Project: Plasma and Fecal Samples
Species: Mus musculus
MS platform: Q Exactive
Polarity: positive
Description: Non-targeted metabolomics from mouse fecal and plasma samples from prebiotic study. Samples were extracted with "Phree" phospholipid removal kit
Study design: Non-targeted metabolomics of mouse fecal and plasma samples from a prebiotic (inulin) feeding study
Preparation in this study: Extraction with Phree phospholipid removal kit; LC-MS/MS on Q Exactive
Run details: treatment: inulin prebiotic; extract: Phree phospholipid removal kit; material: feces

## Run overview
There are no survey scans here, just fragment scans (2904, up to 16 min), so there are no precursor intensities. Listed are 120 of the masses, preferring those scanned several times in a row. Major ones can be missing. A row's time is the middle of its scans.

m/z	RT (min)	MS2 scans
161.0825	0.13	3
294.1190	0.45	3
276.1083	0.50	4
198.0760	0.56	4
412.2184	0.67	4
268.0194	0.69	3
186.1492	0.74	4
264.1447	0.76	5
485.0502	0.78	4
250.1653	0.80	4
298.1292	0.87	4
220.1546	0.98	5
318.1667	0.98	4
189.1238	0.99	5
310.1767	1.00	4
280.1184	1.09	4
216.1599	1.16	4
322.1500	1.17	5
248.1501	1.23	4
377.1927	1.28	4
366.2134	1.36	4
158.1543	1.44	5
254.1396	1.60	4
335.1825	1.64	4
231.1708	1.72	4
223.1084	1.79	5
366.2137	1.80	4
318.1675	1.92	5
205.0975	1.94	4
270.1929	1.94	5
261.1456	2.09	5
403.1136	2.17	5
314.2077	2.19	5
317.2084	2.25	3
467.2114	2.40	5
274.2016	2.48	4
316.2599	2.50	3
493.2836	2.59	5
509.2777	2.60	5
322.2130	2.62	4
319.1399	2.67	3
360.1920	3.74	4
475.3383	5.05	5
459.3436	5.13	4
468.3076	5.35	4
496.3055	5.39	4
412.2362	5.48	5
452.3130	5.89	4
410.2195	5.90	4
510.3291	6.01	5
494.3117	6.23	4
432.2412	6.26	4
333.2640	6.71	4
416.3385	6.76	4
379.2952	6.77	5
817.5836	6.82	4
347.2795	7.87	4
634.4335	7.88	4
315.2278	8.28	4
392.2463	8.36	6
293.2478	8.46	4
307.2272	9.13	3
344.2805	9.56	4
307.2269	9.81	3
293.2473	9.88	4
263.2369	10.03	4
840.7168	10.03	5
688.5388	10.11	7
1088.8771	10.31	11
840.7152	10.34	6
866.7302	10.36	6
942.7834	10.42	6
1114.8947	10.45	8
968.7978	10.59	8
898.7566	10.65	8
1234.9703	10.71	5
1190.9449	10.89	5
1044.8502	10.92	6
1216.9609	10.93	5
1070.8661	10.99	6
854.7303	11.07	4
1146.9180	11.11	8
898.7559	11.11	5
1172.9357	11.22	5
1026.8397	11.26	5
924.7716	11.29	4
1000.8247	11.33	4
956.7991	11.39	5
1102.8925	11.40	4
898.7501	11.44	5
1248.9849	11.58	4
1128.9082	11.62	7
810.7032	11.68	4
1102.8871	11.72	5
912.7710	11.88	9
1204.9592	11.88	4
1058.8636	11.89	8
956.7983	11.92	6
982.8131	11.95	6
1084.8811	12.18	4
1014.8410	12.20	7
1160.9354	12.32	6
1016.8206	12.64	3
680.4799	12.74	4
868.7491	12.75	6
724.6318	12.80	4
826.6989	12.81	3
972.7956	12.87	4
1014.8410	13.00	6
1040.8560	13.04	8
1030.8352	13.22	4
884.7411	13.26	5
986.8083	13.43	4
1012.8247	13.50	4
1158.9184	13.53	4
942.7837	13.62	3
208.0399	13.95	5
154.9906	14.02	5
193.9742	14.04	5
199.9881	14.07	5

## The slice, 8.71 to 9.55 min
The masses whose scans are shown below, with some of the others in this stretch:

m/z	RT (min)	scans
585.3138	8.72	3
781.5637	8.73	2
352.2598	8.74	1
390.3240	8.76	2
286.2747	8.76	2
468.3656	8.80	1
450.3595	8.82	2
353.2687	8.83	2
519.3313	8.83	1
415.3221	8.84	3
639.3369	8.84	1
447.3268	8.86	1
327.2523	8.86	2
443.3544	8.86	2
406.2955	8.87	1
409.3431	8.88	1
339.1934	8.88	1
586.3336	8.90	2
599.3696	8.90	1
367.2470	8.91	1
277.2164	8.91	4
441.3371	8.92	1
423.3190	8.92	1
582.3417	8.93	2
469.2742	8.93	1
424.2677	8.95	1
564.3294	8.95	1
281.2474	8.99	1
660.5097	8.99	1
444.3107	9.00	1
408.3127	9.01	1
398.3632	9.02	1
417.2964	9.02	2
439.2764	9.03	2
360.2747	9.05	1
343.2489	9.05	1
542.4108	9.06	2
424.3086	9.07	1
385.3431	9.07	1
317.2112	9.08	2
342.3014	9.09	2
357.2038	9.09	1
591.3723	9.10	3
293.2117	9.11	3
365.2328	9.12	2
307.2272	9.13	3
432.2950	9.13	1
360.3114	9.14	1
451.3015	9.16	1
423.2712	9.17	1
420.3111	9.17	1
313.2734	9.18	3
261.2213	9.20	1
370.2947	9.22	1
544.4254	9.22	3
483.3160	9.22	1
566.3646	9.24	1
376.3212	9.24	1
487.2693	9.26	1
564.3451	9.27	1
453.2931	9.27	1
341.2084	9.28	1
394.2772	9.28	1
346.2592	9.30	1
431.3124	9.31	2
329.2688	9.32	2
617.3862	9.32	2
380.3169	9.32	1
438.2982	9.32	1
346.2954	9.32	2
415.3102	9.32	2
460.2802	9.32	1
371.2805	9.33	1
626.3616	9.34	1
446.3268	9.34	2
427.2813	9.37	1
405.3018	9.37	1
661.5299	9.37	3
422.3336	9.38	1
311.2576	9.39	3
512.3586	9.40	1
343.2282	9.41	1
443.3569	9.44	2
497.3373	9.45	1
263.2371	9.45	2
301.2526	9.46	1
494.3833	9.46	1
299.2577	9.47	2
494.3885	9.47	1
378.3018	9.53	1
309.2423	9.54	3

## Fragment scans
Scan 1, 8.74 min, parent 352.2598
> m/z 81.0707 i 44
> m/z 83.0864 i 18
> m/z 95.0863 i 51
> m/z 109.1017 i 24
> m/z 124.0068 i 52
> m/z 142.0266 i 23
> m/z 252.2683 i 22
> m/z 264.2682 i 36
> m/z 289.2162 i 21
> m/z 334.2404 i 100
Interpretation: By mass alone: 109.1017 C8H13+, 95.0863 C7H11+, 83.0864 C6H11+, 81.0707 C6H9+.

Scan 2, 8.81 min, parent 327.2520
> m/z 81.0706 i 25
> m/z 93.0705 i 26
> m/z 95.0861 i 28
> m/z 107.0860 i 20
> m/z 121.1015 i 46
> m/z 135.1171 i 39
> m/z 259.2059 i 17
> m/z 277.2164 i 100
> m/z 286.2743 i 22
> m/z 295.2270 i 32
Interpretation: C19H35O4+; most likely C19H34O4 as [M+H]+. No structure assigned. Likely class: Fatty Acyls.
Peaks: 81.0706: C6H9+; 93.0705: C7H9+; 95.0861: C7H11+; 107.0860: C8H11+; 121.1015: C9H13+; 135.1171: C10H15+ (C9H20O4 lost); 259.2059: C18H27O+; 277.2164: C18H29O2+; 295.2270: C18H31O3+ (CH4O lost)

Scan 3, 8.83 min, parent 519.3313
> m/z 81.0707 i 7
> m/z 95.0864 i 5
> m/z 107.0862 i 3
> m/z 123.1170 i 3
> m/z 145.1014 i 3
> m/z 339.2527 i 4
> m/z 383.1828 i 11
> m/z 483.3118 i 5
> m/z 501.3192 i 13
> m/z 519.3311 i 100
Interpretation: Losses from the precursor: 2 H2O to 483.3118. By mass alone: 145.1014 C11H13+, 123.1170 C9H15+, 107.0862 C8H11+, 95.0864 C7H11+, 81.0707 C6H9+.

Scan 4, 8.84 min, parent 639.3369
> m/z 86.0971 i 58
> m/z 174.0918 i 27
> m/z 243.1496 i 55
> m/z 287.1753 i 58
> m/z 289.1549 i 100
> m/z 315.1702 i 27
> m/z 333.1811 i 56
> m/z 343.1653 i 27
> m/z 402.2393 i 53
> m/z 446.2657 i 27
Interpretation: By mass alone: 86.0971 C5H12N+.

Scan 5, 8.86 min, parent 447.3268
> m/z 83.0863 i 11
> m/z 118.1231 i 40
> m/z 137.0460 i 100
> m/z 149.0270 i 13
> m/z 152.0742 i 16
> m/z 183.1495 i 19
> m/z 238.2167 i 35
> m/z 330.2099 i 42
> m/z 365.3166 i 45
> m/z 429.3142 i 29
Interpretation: By mass alone: 118.1231 C6H16NO+, 83.0863 C6H11+.

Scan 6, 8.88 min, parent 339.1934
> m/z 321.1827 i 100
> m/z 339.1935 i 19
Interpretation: C20H28NaO3+; most likely C20H28O3 as [M+Na]+. No structure assigned.
Peaks: 321.1827: C20H26NaO2+ (H2O lost); 339.1935: precursor

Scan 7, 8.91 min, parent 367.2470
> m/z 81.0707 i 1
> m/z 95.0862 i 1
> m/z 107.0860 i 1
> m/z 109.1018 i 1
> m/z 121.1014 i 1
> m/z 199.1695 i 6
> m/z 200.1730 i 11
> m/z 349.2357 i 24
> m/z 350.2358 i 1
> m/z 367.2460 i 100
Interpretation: [M+Na]+ of C19H36O5; a weak lead is bempedoic acid, CC(C)(CCCCCC(O)CCCCCC(C)(C)C(=O)O)C(=O)O or something close to it. This scan alone may not settle the call.
Peaks: 81.0707: C6H9+; 95.0862: C7H11+; 109.1018: C8H13+; 199.1695: C12H23O2+ (C7H13NaO3 lost); 349.2357: C19H34NaO4+ (H2O lost); 367.2460: precursor

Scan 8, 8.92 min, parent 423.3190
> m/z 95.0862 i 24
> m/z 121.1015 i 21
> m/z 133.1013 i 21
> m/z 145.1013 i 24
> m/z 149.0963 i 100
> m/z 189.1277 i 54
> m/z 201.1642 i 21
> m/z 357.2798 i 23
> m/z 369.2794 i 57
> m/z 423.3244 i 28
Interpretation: By mass alone: 145.1013 C11H13+, 133.1013 C10H13+, 121.1015 C9H13+, 95.0862 C7H11+.

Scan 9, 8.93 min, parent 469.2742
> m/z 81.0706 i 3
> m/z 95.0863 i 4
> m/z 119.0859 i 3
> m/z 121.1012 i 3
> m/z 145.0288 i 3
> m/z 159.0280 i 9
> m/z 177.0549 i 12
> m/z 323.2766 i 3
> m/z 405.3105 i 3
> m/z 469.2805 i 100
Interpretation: By mass alone: 121.1012 C9H13+, 119.0859 C9H11+, 95.0863 C7H11+, 81.0706 C6H9+.

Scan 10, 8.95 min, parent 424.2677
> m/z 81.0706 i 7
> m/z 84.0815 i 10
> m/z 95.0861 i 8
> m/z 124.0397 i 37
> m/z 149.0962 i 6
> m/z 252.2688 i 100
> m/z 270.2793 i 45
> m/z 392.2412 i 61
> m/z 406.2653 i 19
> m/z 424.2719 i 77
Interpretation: Losses from the precursor: CH4O to 392.2412. By mass alone: 124.0397 C6H6NO2+, 95.0861 C7H11+, 84.0815 C5H10N+, 81.0706 C6H9+.

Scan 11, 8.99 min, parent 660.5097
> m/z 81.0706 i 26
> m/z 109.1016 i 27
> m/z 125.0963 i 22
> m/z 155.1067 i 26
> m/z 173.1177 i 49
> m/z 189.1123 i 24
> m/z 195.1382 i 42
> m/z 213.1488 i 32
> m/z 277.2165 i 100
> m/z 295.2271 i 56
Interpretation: By mass alone: 109.1016 C8H13+, 81.0706 C6H9+. Candidate ion formulas, none certain: C42H66N3O3+ 0.11.

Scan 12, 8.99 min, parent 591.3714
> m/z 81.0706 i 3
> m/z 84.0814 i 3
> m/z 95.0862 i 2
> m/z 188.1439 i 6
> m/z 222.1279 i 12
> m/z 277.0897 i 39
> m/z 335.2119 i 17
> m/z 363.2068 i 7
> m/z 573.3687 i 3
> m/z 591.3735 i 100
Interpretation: By mass alone: 95.0862 C7H11+, 84.0814 C5H10N+, 81.0706 C6H9+.

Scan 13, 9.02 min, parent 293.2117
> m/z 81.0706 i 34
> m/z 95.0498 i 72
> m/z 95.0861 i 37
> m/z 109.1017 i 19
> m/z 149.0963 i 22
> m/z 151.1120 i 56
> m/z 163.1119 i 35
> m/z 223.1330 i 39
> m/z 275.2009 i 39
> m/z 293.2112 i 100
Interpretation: Ion formula C18H29O3+; adduct and structure open.
Peaks: 81.0706: C6H9+; 95.0498: C6H7O+ (C12H22O2 lost); 95.0861: C7H11+ (C11H18O3 lost); 109.1017: C8H13+ (C10H16O3 lost); 149.0963: C10H13O+ (C8H16O2 lost); 151.1120: C10H15O+ (C8H14O2 lost); 163.1119: C11H15O+ (C7H14O2 lost); 223.1330: C13H19O3+ (C5H10 lost); 275.2009: C18H27O2+ (H2O lost); 293.2112: precursor

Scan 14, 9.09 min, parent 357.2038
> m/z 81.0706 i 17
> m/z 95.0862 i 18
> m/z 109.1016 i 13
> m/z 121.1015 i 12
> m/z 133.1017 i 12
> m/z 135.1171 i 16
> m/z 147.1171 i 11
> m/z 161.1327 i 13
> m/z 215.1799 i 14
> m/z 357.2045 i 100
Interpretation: C20H30NaO4+; most likely C20H30O4 as [M+Na]+. No structure assigned.
Peaks: 81.0706: C6H9+; 95.0862: C7H11+; 109.1016: C8H13+; 121.1015: C9H13+; 133.1017: C10H13+; 135.1171: C10H15+; 147.1171: C11H15+; 161.1327: C12H17+ (C8H13NaO4 lost); 215.1799: C16H23+ (C4H7NaO4 lost); 357.2045: precursor

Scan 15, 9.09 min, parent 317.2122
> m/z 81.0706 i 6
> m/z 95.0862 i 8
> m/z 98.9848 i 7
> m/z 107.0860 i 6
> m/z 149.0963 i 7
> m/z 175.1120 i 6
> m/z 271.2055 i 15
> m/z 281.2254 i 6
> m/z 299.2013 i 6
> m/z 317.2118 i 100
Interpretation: Ion formula C20H29O3+; adduct and structure open. Likely class: Prenol lipids.
Peaks: 81.0706: C6H9+; 95.0862: C7H11+; 107.0860: C8H11+; 149.0963: C10H13O+ (C10H16O2 lost); 175.1120: C12H15O+ (C8H14O2 lost); 271.2055: C19H27O+ (CH2O2 lost); 299.2013: C20H27O2+ (H2O lost); 317.2118: precursor
Structure candidates for C20H28O3 [M+H]+, most likely first: C=CC1(C)CC2CCC3C(C)(C(=O)O)CCCC3(C)C2=CC1=O (0.08); C=C1C(=O)C23CCC4C(C)(C(=O)O)CCCC4(C)C2CCC1C3 (0.05); 7-oxo-13-epi-pimara-8,15-dien-18-oic acid, C=CC1(C)CCC2=C(C1)C(=O)CC1C(C)(C(=O)O)CCCC21C (0.05); CC(C)C1=CCC2C(=CCC3C(C)(C(=O)O)CCCC23C)C1=O (0.04); none of these (0.78)

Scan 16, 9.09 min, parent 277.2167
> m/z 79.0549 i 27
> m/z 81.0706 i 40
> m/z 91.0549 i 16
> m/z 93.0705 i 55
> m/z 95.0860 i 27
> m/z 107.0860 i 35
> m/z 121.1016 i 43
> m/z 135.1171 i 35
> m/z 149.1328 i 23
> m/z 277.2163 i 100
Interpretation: Ion formula C18H29O2+; adduct and structure open.
Peaks: 79.0549: C6H7+ (C12H22O2 lost); 81.0706: C6H9+ (C12H20O2 lost); 91.0549: C7H7+ (C11H22O2 lost); 93.0705: C7H9+ (C11H20O2 lost); 95.0860: C7H11+ (C11H18O2 lost); 107.0860: C8H11+ (C10H18O2 lost); 121.1016: C9H13+ (C9H16O2 lost); 135.1171: C10H15+ (C8H14O2 lost); 149.1328: C11H17+ (C7H12O2 lost); 277.2163: precursor

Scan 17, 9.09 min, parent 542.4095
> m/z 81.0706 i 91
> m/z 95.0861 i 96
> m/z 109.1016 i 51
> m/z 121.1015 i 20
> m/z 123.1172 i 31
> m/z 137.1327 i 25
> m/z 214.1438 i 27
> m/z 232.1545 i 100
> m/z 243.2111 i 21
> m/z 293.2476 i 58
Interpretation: By mass alone: 137.1327 C10H17+, 123.1172 C9H15+, 121.1015 C9H13+, 109.1016 C8H13+, 95.0861 C7H11+, 81.0706 C6H9+. Candidate ion formulas, none certain: C27H62NO5P2+ 0.40.

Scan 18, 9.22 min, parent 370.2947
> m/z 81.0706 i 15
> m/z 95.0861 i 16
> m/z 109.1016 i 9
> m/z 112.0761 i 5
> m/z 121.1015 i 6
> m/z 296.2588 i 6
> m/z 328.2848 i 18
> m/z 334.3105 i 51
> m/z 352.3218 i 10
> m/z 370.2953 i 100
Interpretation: Ion formula C21H40NO4+; adduct and structure open.
Peaks: 81.0706: C6H9+; 95.0861: C7H11+; 109.1016: C8H13+; 112.0761: C6H10NO+; 121.1015: C9H13+; 296.2588: C18H34NO2+ (C3H6O2 lost); 328.2848: C19H38NO3+ (C2H2O lost); 370.2953: precursor

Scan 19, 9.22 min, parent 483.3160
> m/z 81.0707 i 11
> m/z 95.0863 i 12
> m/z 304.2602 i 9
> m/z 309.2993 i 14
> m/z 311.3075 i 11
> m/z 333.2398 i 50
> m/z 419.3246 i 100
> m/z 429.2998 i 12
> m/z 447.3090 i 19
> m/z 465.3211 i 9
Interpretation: By mass alone: 95.0863 C7H11+, 81.0707 C6H9+.

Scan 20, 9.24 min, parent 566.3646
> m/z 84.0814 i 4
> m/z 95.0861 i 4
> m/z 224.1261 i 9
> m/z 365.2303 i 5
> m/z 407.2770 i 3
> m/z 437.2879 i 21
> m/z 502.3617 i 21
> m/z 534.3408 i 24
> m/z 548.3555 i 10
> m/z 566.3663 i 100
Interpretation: Losses from the precursor: H2O to 548.3555, CH4O to 534.3408. By mass alone: 95.0861 C7H11+, 84.0814 C5H10N+. Candidate ion formulas, none certain: C29H53NNaO8+ 0.36; C26H52N3O10+ 0.16.

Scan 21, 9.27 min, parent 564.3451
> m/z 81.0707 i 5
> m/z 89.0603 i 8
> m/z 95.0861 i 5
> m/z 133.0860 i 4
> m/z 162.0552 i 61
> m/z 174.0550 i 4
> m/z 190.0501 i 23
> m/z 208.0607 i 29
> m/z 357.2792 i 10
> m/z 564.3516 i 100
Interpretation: By mass alone: 95.0861 C7H11+, 89.0603 C4H9O2+, 81.0707 C6H9+. Candidate ion formulas, none certain: C31H51NO6P+ 0.49.

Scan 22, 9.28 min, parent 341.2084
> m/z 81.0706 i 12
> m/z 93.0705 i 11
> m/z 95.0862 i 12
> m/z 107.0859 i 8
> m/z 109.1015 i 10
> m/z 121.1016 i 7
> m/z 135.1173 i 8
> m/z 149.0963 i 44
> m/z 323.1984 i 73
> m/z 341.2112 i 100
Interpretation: Best ion formula, uncertain: C20H30NaO3+. Another ion of the same compound would help confirm this.
Peaks: 81.0706: C6H9+; 93.0705: C7H9+; 95.0862: C7H11+; 107.0859: C8H11+; 109.1015: C8H13+; 121.1016: C9H13+; 135.1173: C10H15+; 149.0963: C10H13O+ (C10H17NaO2 lost); 323.1984: C20H28NaO2+ (H2O lost); 341.2112: precursor

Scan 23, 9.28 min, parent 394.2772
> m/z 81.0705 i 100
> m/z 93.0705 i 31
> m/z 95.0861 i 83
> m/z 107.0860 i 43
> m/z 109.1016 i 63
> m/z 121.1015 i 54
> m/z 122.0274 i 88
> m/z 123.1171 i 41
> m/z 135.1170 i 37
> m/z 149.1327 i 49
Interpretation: Tentatively S-geranylgeranyl-cysteine, CC(C)=CCCC(C)=CCCC(C)=CCCC(C)=CCSCC(N)C(=O)O (C23H39NO2S, [M+H]+).
Peaks: 81.0705: C6H9+; 93.0705: C7H9+; 95.0861: C7H11+; 107.0860: C8H11+; 109.1016: C8H13+; 121.1015: C9H13+; 122.0274: C3H8NO2S+; 123.1171: C9H15+; 135.1170: C10H15+; 149.1327: C11H17+
Structure candidates for C23H39NO2S [M+H]+, most likely first: S-geranylgeranyl-cysteine, CC(C)=CCCC(C)=CCCC(C)=CCCC(C)=CCSCC(N)C(=O)O (0.59); CC(C)=CCCC(C)=CCC(C=C(C)CCC=C(C)C)SCC(N)C(=O)O (0.06); CC(C)=CCCC(C)=CCCC(C)=CCCC(C)=CCNC(CS)C(=O)O (0.05); CC(C)=CCCC(C)=CCCC(C)=CCCC(C)=CCOC(=O)C(N)CS (0.03); none of these (0.27)

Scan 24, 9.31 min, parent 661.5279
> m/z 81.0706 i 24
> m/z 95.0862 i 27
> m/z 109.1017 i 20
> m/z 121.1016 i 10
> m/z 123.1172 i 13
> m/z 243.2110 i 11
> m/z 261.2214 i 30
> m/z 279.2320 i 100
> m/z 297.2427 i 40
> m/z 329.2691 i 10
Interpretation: By mass alone: 123.1172 C9H15+, 121.1016 C9H13+, 109.1017 C8H13+, 95.0862 C7H11+, 81.0706 C6H9+. Candidate ion formulas, none certain: C37H73O9+ 0.29; C36H74N2O6P+ 0.23.

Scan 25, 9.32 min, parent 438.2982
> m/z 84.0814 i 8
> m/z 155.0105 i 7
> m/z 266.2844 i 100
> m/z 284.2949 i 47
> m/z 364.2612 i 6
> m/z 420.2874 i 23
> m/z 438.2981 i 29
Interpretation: Lipid LPE O-16:1 (C21H44NO6P, [M+H]+), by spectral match.
Peaks: 84.0814: C5H10N+; 155.0105: C3H8O5P+; 266.2844: C18H36N+ (C3H9O6P lost); 284.2949: C18H38NO+ (C3H7O5P lost); 364.2612: C18H39NO4P+ (C3H6O2 lost); 420.2874: C21H43NO5P+ (H2O lost); 438.2981: precursor

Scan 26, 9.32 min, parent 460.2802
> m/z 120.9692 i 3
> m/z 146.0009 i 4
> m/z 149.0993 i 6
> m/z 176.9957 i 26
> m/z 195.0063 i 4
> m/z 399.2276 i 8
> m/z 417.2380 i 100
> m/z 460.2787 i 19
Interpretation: Elutes with scan 25, and together they fit one molecule, C21H44NO6P, as [M+H]+ there and [M+Na]+ here. A weak lead: LPE O-16:1, C21H44NO6P, [M+Na]+.
Peaks: 146.0009: C4H5NO3P+; 399.2276: C19H37NaO5P+ (C2H7NO lost); 417.2380: C19H39NaO6P+ (C2H5N lost); 460.2787: precursor

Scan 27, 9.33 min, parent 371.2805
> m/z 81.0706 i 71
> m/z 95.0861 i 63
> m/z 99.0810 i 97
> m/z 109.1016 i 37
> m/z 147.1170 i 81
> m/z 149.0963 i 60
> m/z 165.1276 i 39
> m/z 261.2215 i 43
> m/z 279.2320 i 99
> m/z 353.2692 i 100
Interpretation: Likely the lipid MG 18:2;O (C21H38O5, [M+H]+).
Peaks: 81.0706: C6H9+; 95.0861: C7H11+; 99.0810: C6H11O+; 109.1016: C8H13+; 147.1170: C11H15+; 149.0963: C10H13O+; 165.1276: C11H17O+; 261.2215: C18H29O+; 279.2320: C18H31O2+ (C3H8O3 lost); 353.2692: C21H37O4+ (H2O lost)

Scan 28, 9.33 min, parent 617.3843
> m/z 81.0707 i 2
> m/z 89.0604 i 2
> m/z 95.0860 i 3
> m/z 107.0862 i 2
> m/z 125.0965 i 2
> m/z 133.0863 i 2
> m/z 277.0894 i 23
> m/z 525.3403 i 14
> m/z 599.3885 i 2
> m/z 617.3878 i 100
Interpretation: Best ion formula, uncertain: C30H58NaO11+.
Peaks: 81.0707: C6H9+; 89.0604: C4H9O2+; 95.0860: C7H11+; 107.0862: C8H11+; 125.0965: C8H13O+; 133.0863: C6H13O3+; 277.0894: C9H18NaO8+; 525.3403: C27H50NaO8+ (C3H8O3 lost); 617.3878: precursor

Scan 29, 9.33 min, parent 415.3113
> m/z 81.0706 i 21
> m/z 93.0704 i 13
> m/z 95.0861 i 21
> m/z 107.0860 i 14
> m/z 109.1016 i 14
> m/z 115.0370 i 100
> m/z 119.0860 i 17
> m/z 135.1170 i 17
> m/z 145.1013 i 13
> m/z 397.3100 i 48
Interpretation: By mass alone: 145.1013 C11H13+, 135.1170 C10H15+, 119.0860 C9H11+, 109.1016 C8H13+, 107.0860 C8H11+, 95.0861 C7H11+, 93.0704 C7H9+, 81.0706 C6H9+.

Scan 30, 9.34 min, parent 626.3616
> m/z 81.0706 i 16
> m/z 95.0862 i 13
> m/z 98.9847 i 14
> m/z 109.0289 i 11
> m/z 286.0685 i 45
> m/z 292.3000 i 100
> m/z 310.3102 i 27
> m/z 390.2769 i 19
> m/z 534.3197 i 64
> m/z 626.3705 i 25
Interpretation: By mass alone: 109.0289 C6H5O2+, 95.0862 C7H11+, 81.0706 C6H9+.

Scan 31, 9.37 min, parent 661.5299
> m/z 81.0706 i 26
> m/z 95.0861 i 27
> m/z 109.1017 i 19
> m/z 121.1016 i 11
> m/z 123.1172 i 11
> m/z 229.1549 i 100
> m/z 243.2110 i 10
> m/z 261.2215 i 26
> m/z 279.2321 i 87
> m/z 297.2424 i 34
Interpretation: By mass alone: 123.1172 C9H15+, 121.1016 C9H13+, 109.1017 C8H13+, 95.0861 C7H11+, 81.0706 C6H9+. Candidate ion formulas, none certain: C36H74N2O6P+ 0.31; C43H69N2O3+ 0.11.

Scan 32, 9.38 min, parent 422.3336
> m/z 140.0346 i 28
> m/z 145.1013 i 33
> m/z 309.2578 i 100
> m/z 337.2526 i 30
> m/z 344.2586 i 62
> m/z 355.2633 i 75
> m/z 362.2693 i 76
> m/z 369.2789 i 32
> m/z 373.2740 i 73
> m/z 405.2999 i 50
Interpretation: By mass alone: 145.1013 C11H13+, 140.0346 C6H6NO3+.

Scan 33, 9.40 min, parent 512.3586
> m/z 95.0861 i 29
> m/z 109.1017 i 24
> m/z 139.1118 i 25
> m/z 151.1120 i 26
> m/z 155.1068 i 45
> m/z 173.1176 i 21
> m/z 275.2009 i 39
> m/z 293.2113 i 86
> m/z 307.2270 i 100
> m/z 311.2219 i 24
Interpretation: Candidate ion formulas, none certain: C28H50NO7+ 0.82. If C28H50NO7+: peaks explained: 311.2219 C18H31O4+, 307.2270 C19H31O3+, 293.2113 C18H29O3+, 275.2009 C18H27O2+, 173.1176 C9H17O3+, 155.1068 C9H15O2+, 151.1120 C10H15O+, 139.1118 C9H15O+, 109.1017 C8H13+, 95.0861 C7H11+.

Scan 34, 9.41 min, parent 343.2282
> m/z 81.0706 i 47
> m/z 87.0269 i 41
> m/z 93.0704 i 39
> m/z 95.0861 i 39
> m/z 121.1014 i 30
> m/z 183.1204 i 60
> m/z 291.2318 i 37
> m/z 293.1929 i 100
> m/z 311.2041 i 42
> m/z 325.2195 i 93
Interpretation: By mass alone: 121.1014 C9H13+, 95.0861 C7H11+, 93.0704 C7H9+, 81.0706 C6H9+. Candidate ion formulas, none certain: C17H36NaO3S+ 0.09.

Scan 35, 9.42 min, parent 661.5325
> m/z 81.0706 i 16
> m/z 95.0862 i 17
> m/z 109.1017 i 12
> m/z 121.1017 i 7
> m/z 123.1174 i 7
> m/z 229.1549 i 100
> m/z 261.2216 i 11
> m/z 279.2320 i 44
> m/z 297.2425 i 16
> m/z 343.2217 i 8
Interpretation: By mass alone: 123.1174 C9H15+, 121.1017 C9H13+, 109.1017 C8H13+, 95.0862 C7H11+, 81.0706 C6H9+.

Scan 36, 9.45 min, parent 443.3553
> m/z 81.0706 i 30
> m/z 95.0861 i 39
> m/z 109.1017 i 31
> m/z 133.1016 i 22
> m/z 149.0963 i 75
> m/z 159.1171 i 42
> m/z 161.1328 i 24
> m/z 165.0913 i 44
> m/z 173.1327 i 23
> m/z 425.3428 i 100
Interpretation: By mass alone: 173.1327 C13H17+, 161.1328 C12H17+, 159.1171 C12H15+, 133.1016 C10H13+, 109.1017 C8H13+, 95.0861 C7H11+, 81.0706 C6H9+.

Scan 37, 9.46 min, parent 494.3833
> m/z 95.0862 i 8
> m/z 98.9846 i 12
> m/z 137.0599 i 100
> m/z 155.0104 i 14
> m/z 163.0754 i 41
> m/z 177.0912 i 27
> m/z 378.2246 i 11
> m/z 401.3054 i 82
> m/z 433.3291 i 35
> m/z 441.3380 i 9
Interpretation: Best ion formula, uncertain: C29H52NO5+.
Peaks: 95.0862: C7H11+; 137.0599: C8H9O2+; 163.0754: C10H11O2+; 177.0912: C11H13O2+; 401.3054: C26H41O3+; 441.3380: C29H45O3+ (2 H2O + NH3 lost)

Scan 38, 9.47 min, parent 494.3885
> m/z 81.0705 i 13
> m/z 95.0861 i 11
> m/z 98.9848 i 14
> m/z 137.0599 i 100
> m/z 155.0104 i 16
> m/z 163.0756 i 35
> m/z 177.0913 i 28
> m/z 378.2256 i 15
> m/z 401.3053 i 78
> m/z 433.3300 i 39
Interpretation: By mass alone: 95.0861 C7H11+, 81.0705 C6H9+.

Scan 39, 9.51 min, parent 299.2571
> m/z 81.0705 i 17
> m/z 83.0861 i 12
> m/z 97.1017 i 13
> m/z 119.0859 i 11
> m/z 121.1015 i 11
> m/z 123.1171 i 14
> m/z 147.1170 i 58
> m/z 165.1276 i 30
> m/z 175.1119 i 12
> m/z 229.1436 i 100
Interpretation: Ion formula C18H35O3+; adduct and structure open. This scan alone may not settle the call. Some main peaks are unassigned, so the spectrum may be mixed.

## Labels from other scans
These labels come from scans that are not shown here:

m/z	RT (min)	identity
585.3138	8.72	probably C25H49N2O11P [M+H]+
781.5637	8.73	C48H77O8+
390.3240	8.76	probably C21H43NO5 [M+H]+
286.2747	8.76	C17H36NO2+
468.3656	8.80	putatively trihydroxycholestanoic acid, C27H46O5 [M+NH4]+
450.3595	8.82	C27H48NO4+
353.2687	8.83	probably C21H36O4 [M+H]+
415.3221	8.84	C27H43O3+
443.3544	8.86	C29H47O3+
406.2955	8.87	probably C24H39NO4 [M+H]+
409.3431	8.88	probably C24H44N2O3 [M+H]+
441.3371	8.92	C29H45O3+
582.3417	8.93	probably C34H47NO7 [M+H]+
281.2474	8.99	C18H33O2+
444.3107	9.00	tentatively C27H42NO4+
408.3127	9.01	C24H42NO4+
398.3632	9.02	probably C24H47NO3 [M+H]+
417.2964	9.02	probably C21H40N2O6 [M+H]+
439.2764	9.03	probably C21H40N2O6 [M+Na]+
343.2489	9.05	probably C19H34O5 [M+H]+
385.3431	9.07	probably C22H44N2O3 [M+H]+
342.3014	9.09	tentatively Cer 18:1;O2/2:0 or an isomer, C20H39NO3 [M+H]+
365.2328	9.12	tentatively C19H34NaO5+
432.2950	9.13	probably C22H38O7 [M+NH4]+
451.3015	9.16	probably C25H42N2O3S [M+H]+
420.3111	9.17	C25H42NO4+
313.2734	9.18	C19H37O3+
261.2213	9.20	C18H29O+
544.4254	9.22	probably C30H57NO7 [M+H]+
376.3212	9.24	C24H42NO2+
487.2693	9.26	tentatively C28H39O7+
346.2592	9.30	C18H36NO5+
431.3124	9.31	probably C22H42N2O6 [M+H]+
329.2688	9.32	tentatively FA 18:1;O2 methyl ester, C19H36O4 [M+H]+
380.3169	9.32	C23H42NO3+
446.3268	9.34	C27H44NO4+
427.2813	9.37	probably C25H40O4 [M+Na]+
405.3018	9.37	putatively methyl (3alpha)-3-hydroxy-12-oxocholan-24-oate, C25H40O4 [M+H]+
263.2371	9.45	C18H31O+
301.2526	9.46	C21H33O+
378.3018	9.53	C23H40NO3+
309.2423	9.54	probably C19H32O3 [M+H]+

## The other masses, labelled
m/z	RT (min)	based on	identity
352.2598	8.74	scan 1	unlabelled
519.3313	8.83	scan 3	unlabelled
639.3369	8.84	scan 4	unlabelled
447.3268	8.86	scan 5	unlabelled
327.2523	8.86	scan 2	probably C19H34O4 [M+H]+
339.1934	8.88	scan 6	probably C20H28O3 [M+Na]+
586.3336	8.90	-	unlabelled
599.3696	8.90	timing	probably [M+NH4]+ of the molecule that gives 582.3417 (C34H47NO7)
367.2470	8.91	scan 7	tentatively bempedoic acid or an isomer, C19H36O5 [M+Na]+
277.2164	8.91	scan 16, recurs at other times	C18H29O2+ (perhaps background, or a peak's tail)
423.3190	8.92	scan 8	unlabelled
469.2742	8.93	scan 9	unlabelled
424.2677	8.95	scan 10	unlabelled
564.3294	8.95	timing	probably [M+H-H2O]+ of the molecule that gives 582.3417 (C34H47NO7)
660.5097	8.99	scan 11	unlabelled
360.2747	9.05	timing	probably [M+NH4]+ of the molecule that gives 343.2489 (C19H34O5)
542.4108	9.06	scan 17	unlabelled
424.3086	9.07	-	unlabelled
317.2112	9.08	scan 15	C20H29O3+
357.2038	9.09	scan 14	probably C20H30O4 [M+Na]+
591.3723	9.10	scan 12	unlabelled
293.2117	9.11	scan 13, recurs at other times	C18H29O3+ (perhaps background, or a peak's tail)
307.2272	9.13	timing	probably [M+H-2H2O]+ of the molecule that gives 343.2489 (C19H34O5)
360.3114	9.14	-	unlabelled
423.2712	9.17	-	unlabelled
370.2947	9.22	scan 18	C21H40NO4+
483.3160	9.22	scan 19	unlabelled
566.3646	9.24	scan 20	unlabelled
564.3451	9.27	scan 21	unlabelled
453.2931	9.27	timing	probably [M+Na]+ of the molecule that gives 431.3124 (C22H42N2O6)
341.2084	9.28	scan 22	tentatively C20H30NaO3+
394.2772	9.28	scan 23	tentatively S-geranylgeranyl-cysteine, C23H39NO2S [M+H]+
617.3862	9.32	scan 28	tentatively C30H58NaO11+
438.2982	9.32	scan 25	putatively LPE O-16:1, C21H44NO6P [M+H]+
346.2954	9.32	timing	probably [M+NH4]+ of the molecule that gives 329.2688 (tentatively FA 18:1;O2 methyl ester)
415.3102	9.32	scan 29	unlabelled
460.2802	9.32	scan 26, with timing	probably [M+Na]+ of the molecule that gives 438.2982 (putatively LPE O-16:1)
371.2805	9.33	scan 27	likely MG 18:2;O, C21H38O5 [M+H]+
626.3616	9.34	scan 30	unlabelled
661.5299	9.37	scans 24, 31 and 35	unlabelled
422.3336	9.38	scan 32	unlabelled
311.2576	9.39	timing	probably [M+H-H2O]+ of the molecule that gives 329.2688 (tentatively FA 18:1;O2 methyl ester)
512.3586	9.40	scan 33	unlabelled
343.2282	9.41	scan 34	unlabelled
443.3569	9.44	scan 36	unlabelled
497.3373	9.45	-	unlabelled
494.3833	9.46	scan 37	tentatively C29H52NO5+
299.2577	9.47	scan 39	probably C18H35O3+ (the spectrum may be mixed)
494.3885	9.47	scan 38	unlabelled

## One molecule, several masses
- At 8.93 min, 3 masses probably come from one molecule, C34H47NO7: 582.3417 [M+H]+, 599.3696 [M+NH4]+ and 564.3294 [M+H-H2O]+.
- At 9.05 min, 3 masses probably come from one molecule, C19H34O5: 343.2489 [M+H]+, 360.2747 [M+NH4]+ and 307.2272 [M+H-2H2O]+.
- At 9.31 min, 2 masses probably come from one molecule, C22H42N2O6: 431.3124 [M+H]+ and 453.2931 [M+Na]+.
- At 9.32 min, 3 masses probably come from one molecule, tentatively FA 18:1;O2 methyl ester (C19H36O4): 329.2688 [M+H]+, 346.2954 [M+NH4]+ and 311.2576 [M+H-H2O]+.
- At 9.32 min, 2 masses probably come from one molecule, putatively LPE O-16:1 (C21H44NO6P): 438.2982 [M+H]+ and 460.2802 [M+Na]+.